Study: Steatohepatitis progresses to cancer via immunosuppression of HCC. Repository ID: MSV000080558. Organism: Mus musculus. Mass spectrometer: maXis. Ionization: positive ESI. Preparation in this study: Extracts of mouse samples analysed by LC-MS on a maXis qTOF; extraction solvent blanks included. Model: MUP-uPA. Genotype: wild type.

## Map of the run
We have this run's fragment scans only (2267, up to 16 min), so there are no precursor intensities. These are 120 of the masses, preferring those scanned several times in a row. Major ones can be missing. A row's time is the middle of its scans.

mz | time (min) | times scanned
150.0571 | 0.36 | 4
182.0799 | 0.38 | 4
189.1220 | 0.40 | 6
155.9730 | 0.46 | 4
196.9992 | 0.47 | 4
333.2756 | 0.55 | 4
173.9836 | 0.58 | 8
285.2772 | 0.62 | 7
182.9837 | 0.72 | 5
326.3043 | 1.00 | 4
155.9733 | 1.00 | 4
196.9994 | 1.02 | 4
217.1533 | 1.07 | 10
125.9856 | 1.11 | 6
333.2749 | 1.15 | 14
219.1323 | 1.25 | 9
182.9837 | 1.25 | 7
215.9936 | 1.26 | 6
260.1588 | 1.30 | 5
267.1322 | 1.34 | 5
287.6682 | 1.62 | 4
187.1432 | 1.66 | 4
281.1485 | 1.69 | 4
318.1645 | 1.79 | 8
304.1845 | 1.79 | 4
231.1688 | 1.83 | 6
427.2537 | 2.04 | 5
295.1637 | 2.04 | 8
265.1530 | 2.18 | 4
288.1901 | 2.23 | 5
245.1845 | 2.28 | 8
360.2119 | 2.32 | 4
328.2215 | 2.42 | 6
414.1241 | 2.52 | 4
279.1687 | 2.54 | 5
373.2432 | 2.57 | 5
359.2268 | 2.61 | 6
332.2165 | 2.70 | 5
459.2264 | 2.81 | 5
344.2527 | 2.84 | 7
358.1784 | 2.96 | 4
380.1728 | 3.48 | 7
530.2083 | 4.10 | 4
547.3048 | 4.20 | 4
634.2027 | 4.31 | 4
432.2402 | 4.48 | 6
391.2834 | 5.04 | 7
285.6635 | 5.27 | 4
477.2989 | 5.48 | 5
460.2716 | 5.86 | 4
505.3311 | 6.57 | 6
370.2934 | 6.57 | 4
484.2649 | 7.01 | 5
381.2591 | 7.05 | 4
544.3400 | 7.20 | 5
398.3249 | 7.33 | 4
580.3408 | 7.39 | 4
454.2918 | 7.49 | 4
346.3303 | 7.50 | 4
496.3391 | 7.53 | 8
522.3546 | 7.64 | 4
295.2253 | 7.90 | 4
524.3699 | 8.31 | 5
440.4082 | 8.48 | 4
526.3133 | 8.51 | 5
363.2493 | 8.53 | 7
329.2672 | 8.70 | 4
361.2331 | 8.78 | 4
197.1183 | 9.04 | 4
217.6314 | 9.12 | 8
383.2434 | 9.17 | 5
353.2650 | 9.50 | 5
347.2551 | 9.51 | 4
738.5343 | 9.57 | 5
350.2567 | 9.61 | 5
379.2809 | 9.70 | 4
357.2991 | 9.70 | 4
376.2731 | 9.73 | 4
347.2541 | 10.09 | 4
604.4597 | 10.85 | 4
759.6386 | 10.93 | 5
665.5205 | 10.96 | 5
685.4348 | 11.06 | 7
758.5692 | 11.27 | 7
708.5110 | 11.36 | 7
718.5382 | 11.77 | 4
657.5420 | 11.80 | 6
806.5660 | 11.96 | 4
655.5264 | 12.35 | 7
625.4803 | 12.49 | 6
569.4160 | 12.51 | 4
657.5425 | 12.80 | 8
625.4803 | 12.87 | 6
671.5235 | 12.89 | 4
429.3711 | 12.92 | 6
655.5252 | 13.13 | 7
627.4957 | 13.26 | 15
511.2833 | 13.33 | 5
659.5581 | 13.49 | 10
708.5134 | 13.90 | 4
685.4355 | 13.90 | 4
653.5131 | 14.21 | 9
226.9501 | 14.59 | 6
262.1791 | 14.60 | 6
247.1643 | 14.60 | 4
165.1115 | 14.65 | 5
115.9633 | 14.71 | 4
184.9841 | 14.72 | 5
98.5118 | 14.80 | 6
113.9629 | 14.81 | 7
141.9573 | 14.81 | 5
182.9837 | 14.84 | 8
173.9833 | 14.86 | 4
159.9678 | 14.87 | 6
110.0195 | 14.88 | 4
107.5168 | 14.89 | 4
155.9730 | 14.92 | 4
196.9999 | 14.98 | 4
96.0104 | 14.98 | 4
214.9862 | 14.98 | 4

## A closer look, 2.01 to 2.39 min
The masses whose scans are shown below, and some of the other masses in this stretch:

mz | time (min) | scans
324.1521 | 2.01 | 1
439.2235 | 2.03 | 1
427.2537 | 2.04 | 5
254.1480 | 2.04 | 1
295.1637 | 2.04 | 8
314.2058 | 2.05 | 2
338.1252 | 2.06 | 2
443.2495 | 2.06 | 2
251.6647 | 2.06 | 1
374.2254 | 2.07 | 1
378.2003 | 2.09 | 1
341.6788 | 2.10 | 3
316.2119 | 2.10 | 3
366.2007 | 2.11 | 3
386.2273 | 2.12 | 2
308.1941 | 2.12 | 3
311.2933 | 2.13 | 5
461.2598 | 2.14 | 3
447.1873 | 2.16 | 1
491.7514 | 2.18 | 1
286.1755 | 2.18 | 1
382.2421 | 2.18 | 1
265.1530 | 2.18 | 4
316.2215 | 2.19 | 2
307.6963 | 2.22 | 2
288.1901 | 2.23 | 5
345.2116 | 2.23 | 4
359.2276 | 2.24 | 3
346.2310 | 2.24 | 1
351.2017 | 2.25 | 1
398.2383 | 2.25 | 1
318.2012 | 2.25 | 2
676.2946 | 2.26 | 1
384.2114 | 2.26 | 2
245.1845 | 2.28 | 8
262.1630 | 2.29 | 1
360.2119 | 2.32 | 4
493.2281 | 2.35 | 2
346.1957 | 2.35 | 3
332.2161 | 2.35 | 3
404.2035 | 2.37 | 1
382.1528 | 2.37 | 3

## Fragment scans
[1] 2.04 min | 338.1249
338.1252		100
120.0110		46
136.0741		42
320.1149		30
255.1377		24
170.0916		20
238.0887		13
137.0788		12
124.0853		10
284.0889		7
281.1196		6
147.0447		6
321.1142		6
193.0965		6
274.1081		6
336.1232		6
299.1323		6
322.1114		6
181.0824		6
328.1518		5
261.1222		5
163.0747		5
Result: Losses from the precursor: H2O to 320.1149, CH2O2 + H2O to 274.1081.

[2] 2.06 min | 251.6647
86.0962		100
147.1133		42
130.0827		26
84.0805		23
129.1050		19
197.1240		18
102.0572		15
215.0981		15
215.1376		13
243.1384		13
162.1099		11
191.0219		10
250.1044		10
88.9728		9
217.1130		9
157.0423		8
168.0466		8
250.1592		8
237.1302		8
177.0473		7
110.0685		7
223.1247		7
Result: Unassigned.

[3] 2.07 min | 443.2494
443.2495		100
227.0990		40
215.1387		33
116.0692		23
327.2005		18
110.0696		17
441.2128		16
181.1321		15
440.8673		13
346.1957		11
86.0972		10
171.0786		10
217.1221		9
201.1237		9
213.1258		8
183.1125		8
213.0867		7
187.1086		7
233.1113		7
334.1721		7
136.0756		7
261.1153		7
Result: Ion formula probably C20H35N4O7+. This scan alone may not settle the call.
Peak formulas, by exact mass:
86.0972: C5H12N+
110.0696: C5H8N3+
116.0692: C5H10NO2+
136.0756: C8H10NO+
171.0786: C12H11O+
181.1321: C10H17N2O+
183.1125: C9H15N2O2+
201.1237: C9H17N2O3+
213.0867: C9H13N2O4+
213.1258: C15H17O+
215.1387: C10H19N2O3+
217.1221: C14H17O2+
233.1113: C9H17N2O5+
261.1153: C9H17N4O5+ (C11H18O2 lost)
327.2005: C15H27N4O4+ (C5H8O3 lost)
334.1721: C17H24N3O4+
346.1957: C15H28N3O6+ (C5H7NO lost)
443.2495: C20H35N4O7+ precursor

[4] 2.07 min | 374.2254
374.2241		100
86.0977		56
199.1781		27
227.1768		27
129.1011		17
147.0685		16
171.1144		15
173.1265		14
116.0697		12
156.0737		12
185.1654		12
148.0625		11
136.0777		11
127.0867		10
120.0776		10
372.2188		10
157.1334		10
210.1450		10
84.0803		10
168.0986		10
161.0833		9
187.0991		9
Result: Ion formula probably C17H32N3O6+. This scan alone may not settle the call.
Chance of each structure for C17H31N3O6 [M+H]+:
Leu-Leu-Glu, CC(C)CC(N)C(=O)NC(CC(C)C)C(=O)NC(CCC(=O)O)C(=O)O, p=0.13
Ile-Leu-Glu, CCC(C)C(N)C(=O)NC(CC(C)C)C(=O)NC(CCC(=O)O)C(=O)O, p=0.03
something else, p=0.84
Peak formulas, by exact mass:
84.0803: C5H10N+
86.0977: C5H12N+
116.0697: C5H10NO2+
127.0867: C6H11N2O+
129.1011: C6H13N2O+
157.1334: C8H17N2O+
168.0986: C4H14N3O4+
171.1144: C13H15+
173.1265: C8H17N2O2+
185.1654: C10H21N2O+ (C7H11NO5 lost)
199.1781: C11H23N2O+ (C6H9NO5 lost)
210.1450: C7H20N3O4+ (C10H12O2 lost)
374.2241: C17H32N3O6+ precursor

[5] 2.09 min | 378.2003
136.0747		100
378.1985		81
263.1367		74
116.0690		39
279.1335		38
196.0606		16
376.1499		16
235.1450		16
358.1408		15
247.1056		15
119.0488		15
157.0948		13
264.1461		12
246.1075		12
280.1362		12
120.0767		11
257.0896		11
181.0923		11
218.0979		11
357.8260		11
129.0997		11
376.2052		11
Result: Ion formula probably C19H28N3O5+.
Chance of each structure for C19H27N3O5 [M+H]+:
Val-Tyr-Pro, CC(C)C(N)C(=O)NC(Cc1ccc(O)cc1)C(=O)N1CCCC1C(=O)O, p=0.33
Tyr-Val-Pro, CC(C)C(NC(=O)C(N)Cc1ccc(O)cc1)C(=O)N1CCCC1C(=O)O, p=0.12
something else, p=0.55
Peak formulas, by exact mass:
116.0690: C5H10NO2+
119.0488: C8H7O+
120.0767: C3H10N3O2+
129.0997: C6H13N2O+
136.0747: C8H10NO+
157.0948: C7H13N2O2+
196.0606: C9H10NO4+ (C10H18N2O lost)
246.1075: C9H16N3O5+ (C10H12 lost)
247.1056: C13H15N2O3+ (C6H13NO2 lost)
263.1367: C14H19N2O3+ (C5H9NO2 lost)
264.1461: C17H18N3+
279.1335: C14H19N2O4+ (C5H9NO lost)
378.1985: C19H28N3O5+ precursor

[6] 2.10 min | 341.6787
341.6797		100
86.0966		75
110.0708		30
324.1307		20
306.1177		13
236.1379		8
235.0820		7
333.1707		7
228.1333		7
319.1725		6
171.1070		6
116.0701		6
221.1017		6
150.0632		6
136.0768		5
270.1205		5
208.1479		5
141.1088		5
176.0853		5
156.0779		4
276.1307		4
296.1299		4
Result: Small ions: 116.0701 C5H10NO2+, 86.0966 C5H12N+. Often a marker: 86.0966 (leucine or isoleucine immonium); isomers are possible.

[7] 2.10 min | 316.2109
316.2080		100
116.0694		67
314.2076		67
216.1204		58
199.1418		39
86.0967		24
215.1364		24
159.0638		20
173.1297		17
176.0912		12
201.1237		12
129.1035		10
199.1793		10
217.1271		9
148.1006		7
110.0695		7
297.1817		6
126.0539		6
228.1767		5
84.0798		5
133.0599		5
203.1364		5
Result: Likely formula C16H29NO5 ([M+H]+, ion C16H30NO5+).
Chance of each structure for C16H29NO5 [M+H]+:
COC(=O)CCC(=O)OCCN1C(C)(C)CC(O)CC1(C)C, p=0.43
C=C(CC(=O)OC)OOCCN1C(C)(C)CC(O)CC1(C)C, p=0.09
COC(=O)CCC(=O)OCCN1C(C)(C)CCC(O)C1(C)C, p=0.03
something else, p=0.45
Peak formulas, by exact mass:
84.0798: C5H10N+
86.0967: C5H12N+
116.0694: C5H10NO2+
126.0539: C6H8NO2+ (C10H22O3 lost)
159.0638: C7H11O4+ (C9H19NO lost)
173.1297: C13H17+
176.0912: C7H14NO4+ (C9H16O lost)
216.1204: C10H18NO4+ (C6H12O lost)
316.2080: C16H30NO5+ precursor

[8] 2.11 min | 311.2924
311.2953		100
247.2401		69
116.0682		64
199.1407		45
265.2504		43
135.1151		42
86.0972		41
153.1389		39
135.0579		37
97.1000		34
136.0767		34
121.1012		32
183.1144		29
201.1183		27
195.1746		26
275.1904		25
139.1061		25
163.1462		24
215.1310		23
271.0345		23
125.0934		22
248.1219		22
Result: Losses from the precursor: C2H6O to 265.2504. Small ions: 97.1000 C7H13+, 86.0972 C5H12N+. Often a marker: 86.0972 (leucine or isoleucine immonium); isomers are possible.

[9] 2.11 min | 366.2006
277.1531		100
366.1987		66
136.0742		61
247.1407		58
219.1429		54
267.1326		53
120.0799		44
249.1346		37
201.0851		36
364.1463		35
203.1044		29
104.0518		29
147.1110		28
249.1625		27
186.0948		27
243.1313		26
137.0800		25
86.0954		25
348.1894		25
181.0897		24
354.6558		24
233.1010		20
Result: Ion formula probably C18H28N3O5+.
Chance of each structure for C18H27N3O5 [M+H]+:
Tyr-Leu-Ala, CC(C)CC(NC(=O)C(N)Cc1ccc(O)cc1)C(=O)NC(C)C(=O)O, p=0.05
Ile-Tyr-Ala, CCC(C)C(N)C(=O)NC(Cc1ccc(O)cc1)C(=O)NC(C)C(=O)O, p=0.04
Leu-Tyr-Ala, CC(C)CC(N)C(=O)NC(Cc1ccc(O)cc1)C(=O)NC(C)C(=O)O, p=0.03
Tyr-Ile-Ala, CCC(C)C(NC(=O)C(N)Cc1ccc(O)cc1)C(=O)NC(C)C(=O)O, p=0.03
something else, p=0.85
Peak formulas, by exact mass:
86.0954: C5H12N+
120.0799: C8H10N+
136.0742: C8H10NO+
147.1110: C6H15N2O2+
201.0851: C8H13N2O4+ (C10H15NO lost)
203.1044: C13H15O2+ (C5H13N3O3 lost)
243.1313: C11H19N2O4+ (C7H9NO lost)
247.1407: C14H19N2O2+ (C4H9NO3 lost)
267.1326: C13H19N2O4+ (C5H9NO lost)
277.1531: C15H21N2O3+ (C3H7NO2 lost)
348.1894: C18H26N3O4+ (H2O lost)
366.1987: C18H28N3O5+ precursor

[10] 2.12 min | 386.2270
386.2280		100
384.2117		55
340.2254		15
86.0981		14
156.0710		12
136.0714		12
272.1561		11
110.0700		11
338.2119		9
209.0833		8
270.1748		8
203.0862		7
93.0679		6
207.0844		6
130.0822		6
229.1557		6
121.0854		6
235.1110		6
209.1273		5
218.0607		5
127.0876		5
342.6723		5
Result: Ion formula probably C18H32N3O6+. This scan alone may not settle the call.

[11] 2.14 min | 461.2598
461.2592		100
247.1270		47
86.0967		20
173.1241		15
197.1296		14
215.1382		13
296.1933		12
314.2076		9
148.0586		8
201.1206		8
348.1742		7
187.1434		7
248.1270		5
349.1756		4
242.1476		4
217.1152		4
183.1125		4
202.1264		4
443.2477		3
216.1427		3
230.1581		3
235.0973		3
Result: Likely formula C20H36N4O8 ([M+H]+, ion C20H37N4O8+). This scan alone may not settle the call.
Peak formulas, by exact mass:
86.0967: C5H12N+
148.0586: C5H10NO4+
183.1125: C9H15N2O2+
187.1434: C9H19N2O2+
197.1296: C15H17+
201.1206: C9H17N2O3+
215.1382: C10H19N2O3+
217.1152: C9H17N2O4+
242.1476: C11H20N3O3+
247.1270: C10H19N2O5+
248.1270: C14H18NO3+
296.1933: C15H26N3O3+ (C5H11NO5 lost)
314.2076: C15H28N3O4+ (C5H9NO4 lost)
348.1742: C14H26N3O7+ (C6H11NO lost)
349.1756: C18H25N2O5+
443.2477: C20H35N4O7+ (H2O lost)
461.2592: C20H37N4O8+ precursor

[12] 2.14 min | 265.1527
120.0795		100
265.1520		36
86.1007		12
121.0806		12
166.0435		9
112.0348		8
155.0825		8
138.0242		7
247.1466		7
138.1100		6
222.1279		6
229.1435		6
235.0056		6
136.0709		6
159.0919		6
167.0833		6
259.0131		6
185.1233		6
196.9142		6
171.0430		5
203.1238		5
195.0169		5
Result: Likely formula C14H20N2O3 ([M+H]+, ion C14H21N2O3+). Class: Carboxylic acids and derivatives.
Peak formulas, by exact mass:
120.0795: C8H10N+ (C6H11NO3 lost)
159.0919: C10H11N2+ (C4H10O3 lost)
167.0833: C13H11+
265.1520: C14H21N2O3+ precursor

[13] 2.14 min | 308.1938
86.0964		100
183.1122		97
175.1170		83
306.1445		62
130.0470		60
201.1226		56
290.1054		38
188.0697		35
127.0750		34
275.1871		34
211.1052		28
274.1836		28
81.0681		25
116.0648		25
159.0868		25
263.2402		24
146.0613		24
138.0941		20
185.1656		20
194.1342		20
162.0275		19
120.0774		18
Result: Ion formula probably C16H26N3O3+. This scan alone may not settle the call.

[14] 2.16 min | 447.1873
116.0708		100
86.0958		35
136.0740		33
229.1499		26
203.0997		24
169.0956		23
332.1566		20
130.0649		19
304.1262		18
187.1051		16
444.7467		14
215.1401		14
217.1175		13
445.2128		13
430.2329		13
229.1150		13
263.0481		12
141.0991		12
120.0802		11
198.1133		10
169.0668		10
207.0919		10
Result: Small ions: 130.0649 C9H8N+, 116.0708 C5H10NO2+, 86.0958 C5H12N+. Often a marker: 130.0649 (indole methylene), 86.0958 (leucine or isoleucine immonium); isomers are possible.

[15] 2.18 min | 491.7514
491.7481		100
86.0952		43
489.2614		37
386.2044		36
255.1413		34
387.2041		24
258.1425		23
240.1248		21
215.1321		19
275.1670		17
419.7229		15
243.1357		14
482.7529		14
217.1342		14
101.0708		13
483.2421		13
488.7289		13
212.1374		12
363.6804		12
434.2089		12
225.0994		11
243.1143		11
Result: Small ions: 101.0708 C4H9N2O+, 86.0952 C5H12N+. Often a marker: 86.0952 (leucine or isoleucine immonium); isomers are possible.

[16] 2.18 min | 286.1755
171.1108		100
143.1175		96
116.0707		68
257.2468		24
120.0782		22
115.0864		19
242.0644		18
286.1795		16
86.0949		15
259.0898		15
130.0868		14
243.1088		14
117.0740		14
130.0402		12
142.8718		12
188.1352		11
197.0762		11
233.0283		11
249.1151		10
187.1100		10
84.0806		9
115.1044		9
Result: Likely formula C13H23N3O4 ([M+H]+, ion C13H24N3O4+). This scan alone may not settle the call.
Chance of each structure for C13H23N3O4 [M+H]+:
Ile-Gly-Pro, CCC(C)C(N)C(=O)NCC(=O)N1CCCC1C(=O)O, p=0.06
CC(C)CC(N)C(=O)NCC(=O)N1CCCC1C(=O)O, p=0.04
something else, p=0.90
Peak formulas, by exact mass:
84.0806: C5H10N+
86.0949: C5H12N+
115.0864: C5H11N2O+ (C8H13NO3 lost)
116.0707: C5H10NO2+ (C8H14N2O2 lost)
130.0402: C7H4N3+
130.0868: C6H12NO2+ (C7H12N2O2 lost)
143.1175: C7H15N2O+ (C6H9NO3 lost)
171.1108: C8H15N2O2+ (C5H9NO2 lost)

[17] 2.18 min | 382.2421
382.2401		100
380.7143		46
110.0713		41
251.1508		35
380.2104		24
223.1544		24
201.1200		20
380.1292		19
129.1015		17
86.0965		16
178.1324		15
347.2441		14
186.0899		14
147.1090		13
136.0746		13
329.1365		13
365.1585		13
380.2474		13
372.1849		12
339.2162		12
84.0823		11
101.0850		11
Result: Likely formula C18H31N5O4 ([M+H]+, ion C18H32N5O4+). This scan alone may not settle the call.
Chance of each structure for C18H31N5O4 [M+H]+:
CC(C)CC(NC(=O)C(CC(C)C)NC(=O)C(N)Cc1cnc[nH]1)C(=O)O, p=0.11
CCC(C)C(NC(=O)C(CC(C)C)NC(=O)C(N)Cc1cnc[nH]1)C(=O)O, p=0.06
CCC(C)C(NC(=O)C(NC(=O)C(N)Cc1cnc[nH]1)C(C)CC)C(=O)O, p=0.06
CCC(C)C(NC(=O)C(N)Cc1cnc[nH]1)C(=O)NC(CC(C)C)C(=O)O, p=0.04
something else, p=0.73
Peak formulas, by exact mass:
86.0965: C5H12N+
110.0713: C5H8N3+
129.1015: C6H13N2O+
136.0746: C8H10NO+
178.1324: C10H16N3+
186.0899: C12H12NO+
223.1544: C11H19N4O+ (C7H13NO3 lost)
382.2401: C18H32N5O4+ precursor

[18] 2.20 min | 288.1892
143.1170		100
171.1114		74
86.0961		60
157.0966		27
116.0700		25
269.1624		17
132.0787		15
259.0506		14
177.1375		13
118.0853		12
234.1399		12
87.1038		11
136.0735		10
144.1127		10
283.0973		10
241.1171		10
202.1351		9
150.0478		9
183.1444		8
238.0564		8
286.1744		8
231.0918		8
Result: Likely formula C13H25N3O4 ([M+H]+, ion C13H26N3O4+). This scan alone may not settle the call.
Chance of each structure for C13H25N3O4 [M+H]+:
Ile-Gly-Val, CCC(C)C(N)C(=O)NCC(=O)NC(C(=O)O)C(C)C, p=0.10
Gly-Ile-Val, CCC(C)C(NC(=O)CN)C(=O)NC(C(=O)O)C(C)C, p=0.06
Gly-Leu-Val, CC(C)CC(NC(=O)CN)C(=O)NC(C(=O)O)C(C)C, p=0.04
Leu-Gly-Val, CC(C)CC(N)C(=O)NCC(=O)NC(C(=O)O)C(C)C, p=0.04
something else, p=0.76
Peak formulas, by exact mass:
86.0961: C5H12N+
116.0700: C5H10NO2+ (C8H16N2O2 lost)
118.0853: C5H12NO2+ (C8H14N2O2 lost)
132.0787: C9H10N+
136.0735: C8H10NO+
143.1170: C7H15N2O+ (C6H11NO3 lost)
144.1127: C6H14N3O+ (C7H12O3 lost)
157.0966: C7H13N2O2+ (C6H13NO2 lost)
171.1114: C8H15N2O2+ (C5H11NO2 lost)
177.1375: C11H17N2+

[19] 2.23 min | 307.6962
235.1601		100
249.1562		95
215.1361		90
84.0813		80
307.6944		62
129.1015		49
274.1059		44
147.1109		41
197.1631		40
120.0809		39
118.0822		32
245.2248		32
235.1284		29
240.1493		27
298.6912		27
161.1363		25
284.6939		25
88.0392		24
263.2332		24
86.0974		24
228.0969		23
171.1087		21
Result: Small ions: 88.0392 C3H6NO2+, 86.0974 C5H12N+, 84.0813 C5H10N+. Often a marker: 86.0974 (leucine or isoleucine immonium), 84.0813 (lysine or pipecolate immonium); isomers are possible.

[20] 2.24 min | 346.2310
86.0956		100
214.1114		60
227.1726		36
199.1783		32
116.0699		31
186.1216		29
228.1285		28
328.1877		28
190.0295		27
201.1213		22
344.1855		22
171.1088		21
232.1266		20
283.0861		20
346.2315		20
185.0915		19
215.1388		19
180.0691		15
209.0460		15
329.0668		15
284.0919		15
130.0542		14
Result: Ion formula C16H32N3O5+; adduct and structure open. This scan alone may not settle the call.

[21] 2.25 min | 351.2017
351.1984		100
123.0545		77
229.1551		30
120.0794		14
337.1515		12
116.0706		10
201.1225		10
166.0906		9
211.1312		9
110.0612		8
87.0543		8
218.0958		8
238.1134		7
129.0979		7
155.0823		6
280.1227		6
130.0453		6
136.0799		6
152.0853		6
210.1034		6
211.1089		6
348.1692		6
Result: Likely formula C17H26N4O4 ([M+H]+, ion C17H27N4O4+). Class: Carboxylic acids and derivatives. This scan alone may not settle the call.
Peak formulas, by exact mass:
87.0543: C3H7N2O+
116.0706: C5H10NO2+
120.0794: C8H10N+
123.0545: C6H7N2O+
155.0823: C7H11N2O2+ (C10H16N2O2 lost)
201.1225: C9H17N2O3+ (C8H10N2O lost)
211.1089: C15H15O+
211.1312: C12H19O3+ (C5H8N4O lost)
218.0958: C16H12N+
351.1984: C17H27N4O4+ precursor

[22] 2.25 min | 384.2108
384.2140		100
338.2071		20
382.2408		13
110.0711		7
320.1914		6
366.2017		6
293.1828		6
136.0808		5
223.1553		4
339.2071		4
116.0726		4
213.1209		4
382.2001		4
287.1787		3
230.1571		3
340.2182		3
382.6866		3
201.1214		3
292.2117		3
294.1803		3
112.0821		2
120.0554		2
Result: Losses from the precursor: H2O to 366.2017, CO2 to 340.2182, CH2O2 to 338.2071, CH2O2 + H2O to 320.1914.

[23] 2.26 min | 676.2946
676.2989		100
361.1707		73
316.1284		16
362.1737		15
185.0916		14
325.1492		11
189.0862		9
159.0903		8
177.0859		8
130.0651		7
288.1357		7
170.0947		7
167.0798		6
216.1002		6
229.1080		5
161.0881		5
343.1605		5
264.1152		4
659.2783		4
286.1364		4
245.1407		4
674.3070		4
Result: Unknown.

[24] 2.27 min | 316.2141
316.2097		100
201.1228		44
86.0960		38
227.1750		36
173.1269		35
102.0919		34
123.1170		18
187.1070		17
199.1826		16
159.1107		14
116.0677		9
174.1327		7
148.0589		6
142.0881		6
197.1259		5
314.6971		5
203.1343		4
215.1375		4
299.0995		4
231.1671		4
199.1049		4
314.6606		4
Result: Ion formula probably C16H30NO5+. This scan alone may not settle the call.

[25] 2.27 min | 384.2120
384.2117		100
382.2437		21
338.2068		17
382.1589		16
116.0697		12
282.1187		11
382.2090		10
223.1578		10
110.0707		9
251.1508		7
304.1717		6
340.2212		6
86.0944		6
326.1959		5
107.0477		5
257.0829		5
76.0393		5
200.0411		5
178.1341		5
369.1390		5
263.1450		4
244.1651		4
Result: Losses from the precursor: CO2 to 340.2212, CH2O2 to 338.2068. Small ions: 116.0697 C5H10NO2+, 86.0944 C5H12N+, 76.0393 C2H6NO2+. Often a marker: 86.0944 (leucine or isoleucine immonium); isomers are possible.

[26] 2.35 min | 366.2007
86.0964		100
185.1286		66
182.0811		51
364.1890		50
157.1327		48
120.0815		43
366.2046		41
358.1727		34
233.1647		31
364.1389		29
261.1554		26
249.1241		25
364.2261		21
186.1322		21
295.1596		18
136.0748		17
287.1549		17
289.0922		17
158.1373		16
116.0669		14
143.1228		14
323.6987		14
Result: Ion formula probably C18H28N3O5+. This scan alone may not settle the call.
Chance of each structure for C18H27N3O5 [M+H]+:
Leu-Ala-Tyr, CC(C)CC(N)C(=O)NC(C)C(=O)NC(Cc1ccc(O)cc1)C(=O)O, p=0.07
Leu-Ser-Phe, CC(C)CC(N)C(=O)NC(CO)C(=O)NC(Cc1ccccc1)C(=O)O, p=0.05
Leu-Phe-Ser, CC(C)CC(N)C(=O)NC(Cc1ccccc1)C(=O)NC(CO)C(=O)O, p=0.05
Ile-Ala-Tyr, CCC(C)C(N)C(=O)NC(C)C(=O)NC(Cc1ccc(O)cc1)C(=O)O, p=0.04
Phe-Leu-Ser, CC(C)CC(NC(=O)C(N)Cc1ccccc1)C(=O)NC(CO)C(=O)O, p=0.03
something else, p=0.76
Peak formulas, by exact mass:
86.0964: C5H12N+
120.0815: C8H10N+
136.0748: C8H10NO+
157.1327: C8H17N2O+
182.0811: C9H12NO3+ (C9H16N2O2 lost)
185.1286: C9H17N2O2+ (C9H11NO3 lost)
233.1647: C14H21N2O+ (C4H7NO4 lost)

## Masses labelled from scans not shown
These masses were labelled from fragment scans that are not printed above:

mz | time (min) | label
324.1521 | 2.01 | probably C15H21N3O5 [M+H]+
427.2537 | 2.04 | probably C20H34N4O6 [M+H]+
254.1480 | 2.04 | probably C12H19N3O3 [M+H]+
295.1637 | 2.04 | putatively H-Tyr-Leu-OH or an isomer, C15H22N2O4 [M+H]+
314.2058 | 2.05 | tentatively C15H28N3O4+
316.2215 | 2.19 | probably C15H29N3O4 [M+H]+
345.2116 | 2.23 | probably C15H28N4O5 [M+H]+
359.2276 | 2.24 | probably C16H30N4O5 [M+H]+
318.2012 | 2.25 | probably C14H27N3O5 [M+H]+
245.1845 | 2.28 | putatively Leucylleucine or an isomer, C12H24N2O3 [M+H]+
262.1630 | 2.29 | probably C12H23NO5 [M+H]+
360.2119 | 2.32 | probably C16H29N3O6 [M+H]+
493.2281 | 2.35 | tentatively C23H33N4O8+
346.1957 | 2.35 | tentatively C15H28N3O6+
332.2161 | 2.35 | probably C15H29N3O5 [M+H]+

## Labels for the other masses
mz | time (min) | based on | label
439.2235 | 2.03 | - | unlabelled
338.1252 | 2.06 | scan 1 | unlabelled
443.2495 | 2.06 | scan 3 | tentatively C20H35N4O7+
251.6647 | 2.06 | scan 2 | unlabelled
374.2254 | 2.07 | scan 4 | tentatively C17H32N3O6+
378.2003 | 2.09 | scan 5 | tentatively C19H28N3O5+
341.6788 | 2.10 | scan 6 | unlabelled
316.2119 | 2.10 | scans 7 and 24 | probably C16H29NO5 [M+H]+
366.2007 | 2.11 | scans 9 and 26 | tentatively C18H28N3O5+
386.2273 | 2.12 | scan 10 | tentatively C18H32N3O6+
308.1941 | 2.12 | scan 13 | tentatively C16H26N3O3+
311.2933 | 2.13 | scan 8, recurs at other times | unlabelled (perhaps background, or a peak's tail)
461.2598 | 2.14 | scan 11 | probably C20H36N4O8 [M+H]+
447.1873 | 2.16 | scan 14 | unlabelled
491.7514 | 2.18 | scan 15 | unlabelled
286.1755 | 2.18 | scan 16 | probably C13H23N3O4 [M+H]+
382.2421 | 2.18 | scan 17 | probably C18H31N5O4 [M+H]+
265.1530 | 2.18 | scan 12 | probably C14H20N2O3 [M+H]+
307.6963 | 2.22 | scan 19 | unlabelled
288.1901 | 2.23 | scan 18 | probably C13H25N3O4 [M+H]+
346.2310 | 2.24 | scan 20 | probably C16H32N3O5+
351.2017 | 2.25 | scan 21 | probably C17H26N4O4 [M+H]+
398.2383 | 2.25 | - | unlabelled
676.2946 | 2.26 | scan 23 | unlabelled
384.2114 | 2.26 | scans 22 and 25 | unlabelled
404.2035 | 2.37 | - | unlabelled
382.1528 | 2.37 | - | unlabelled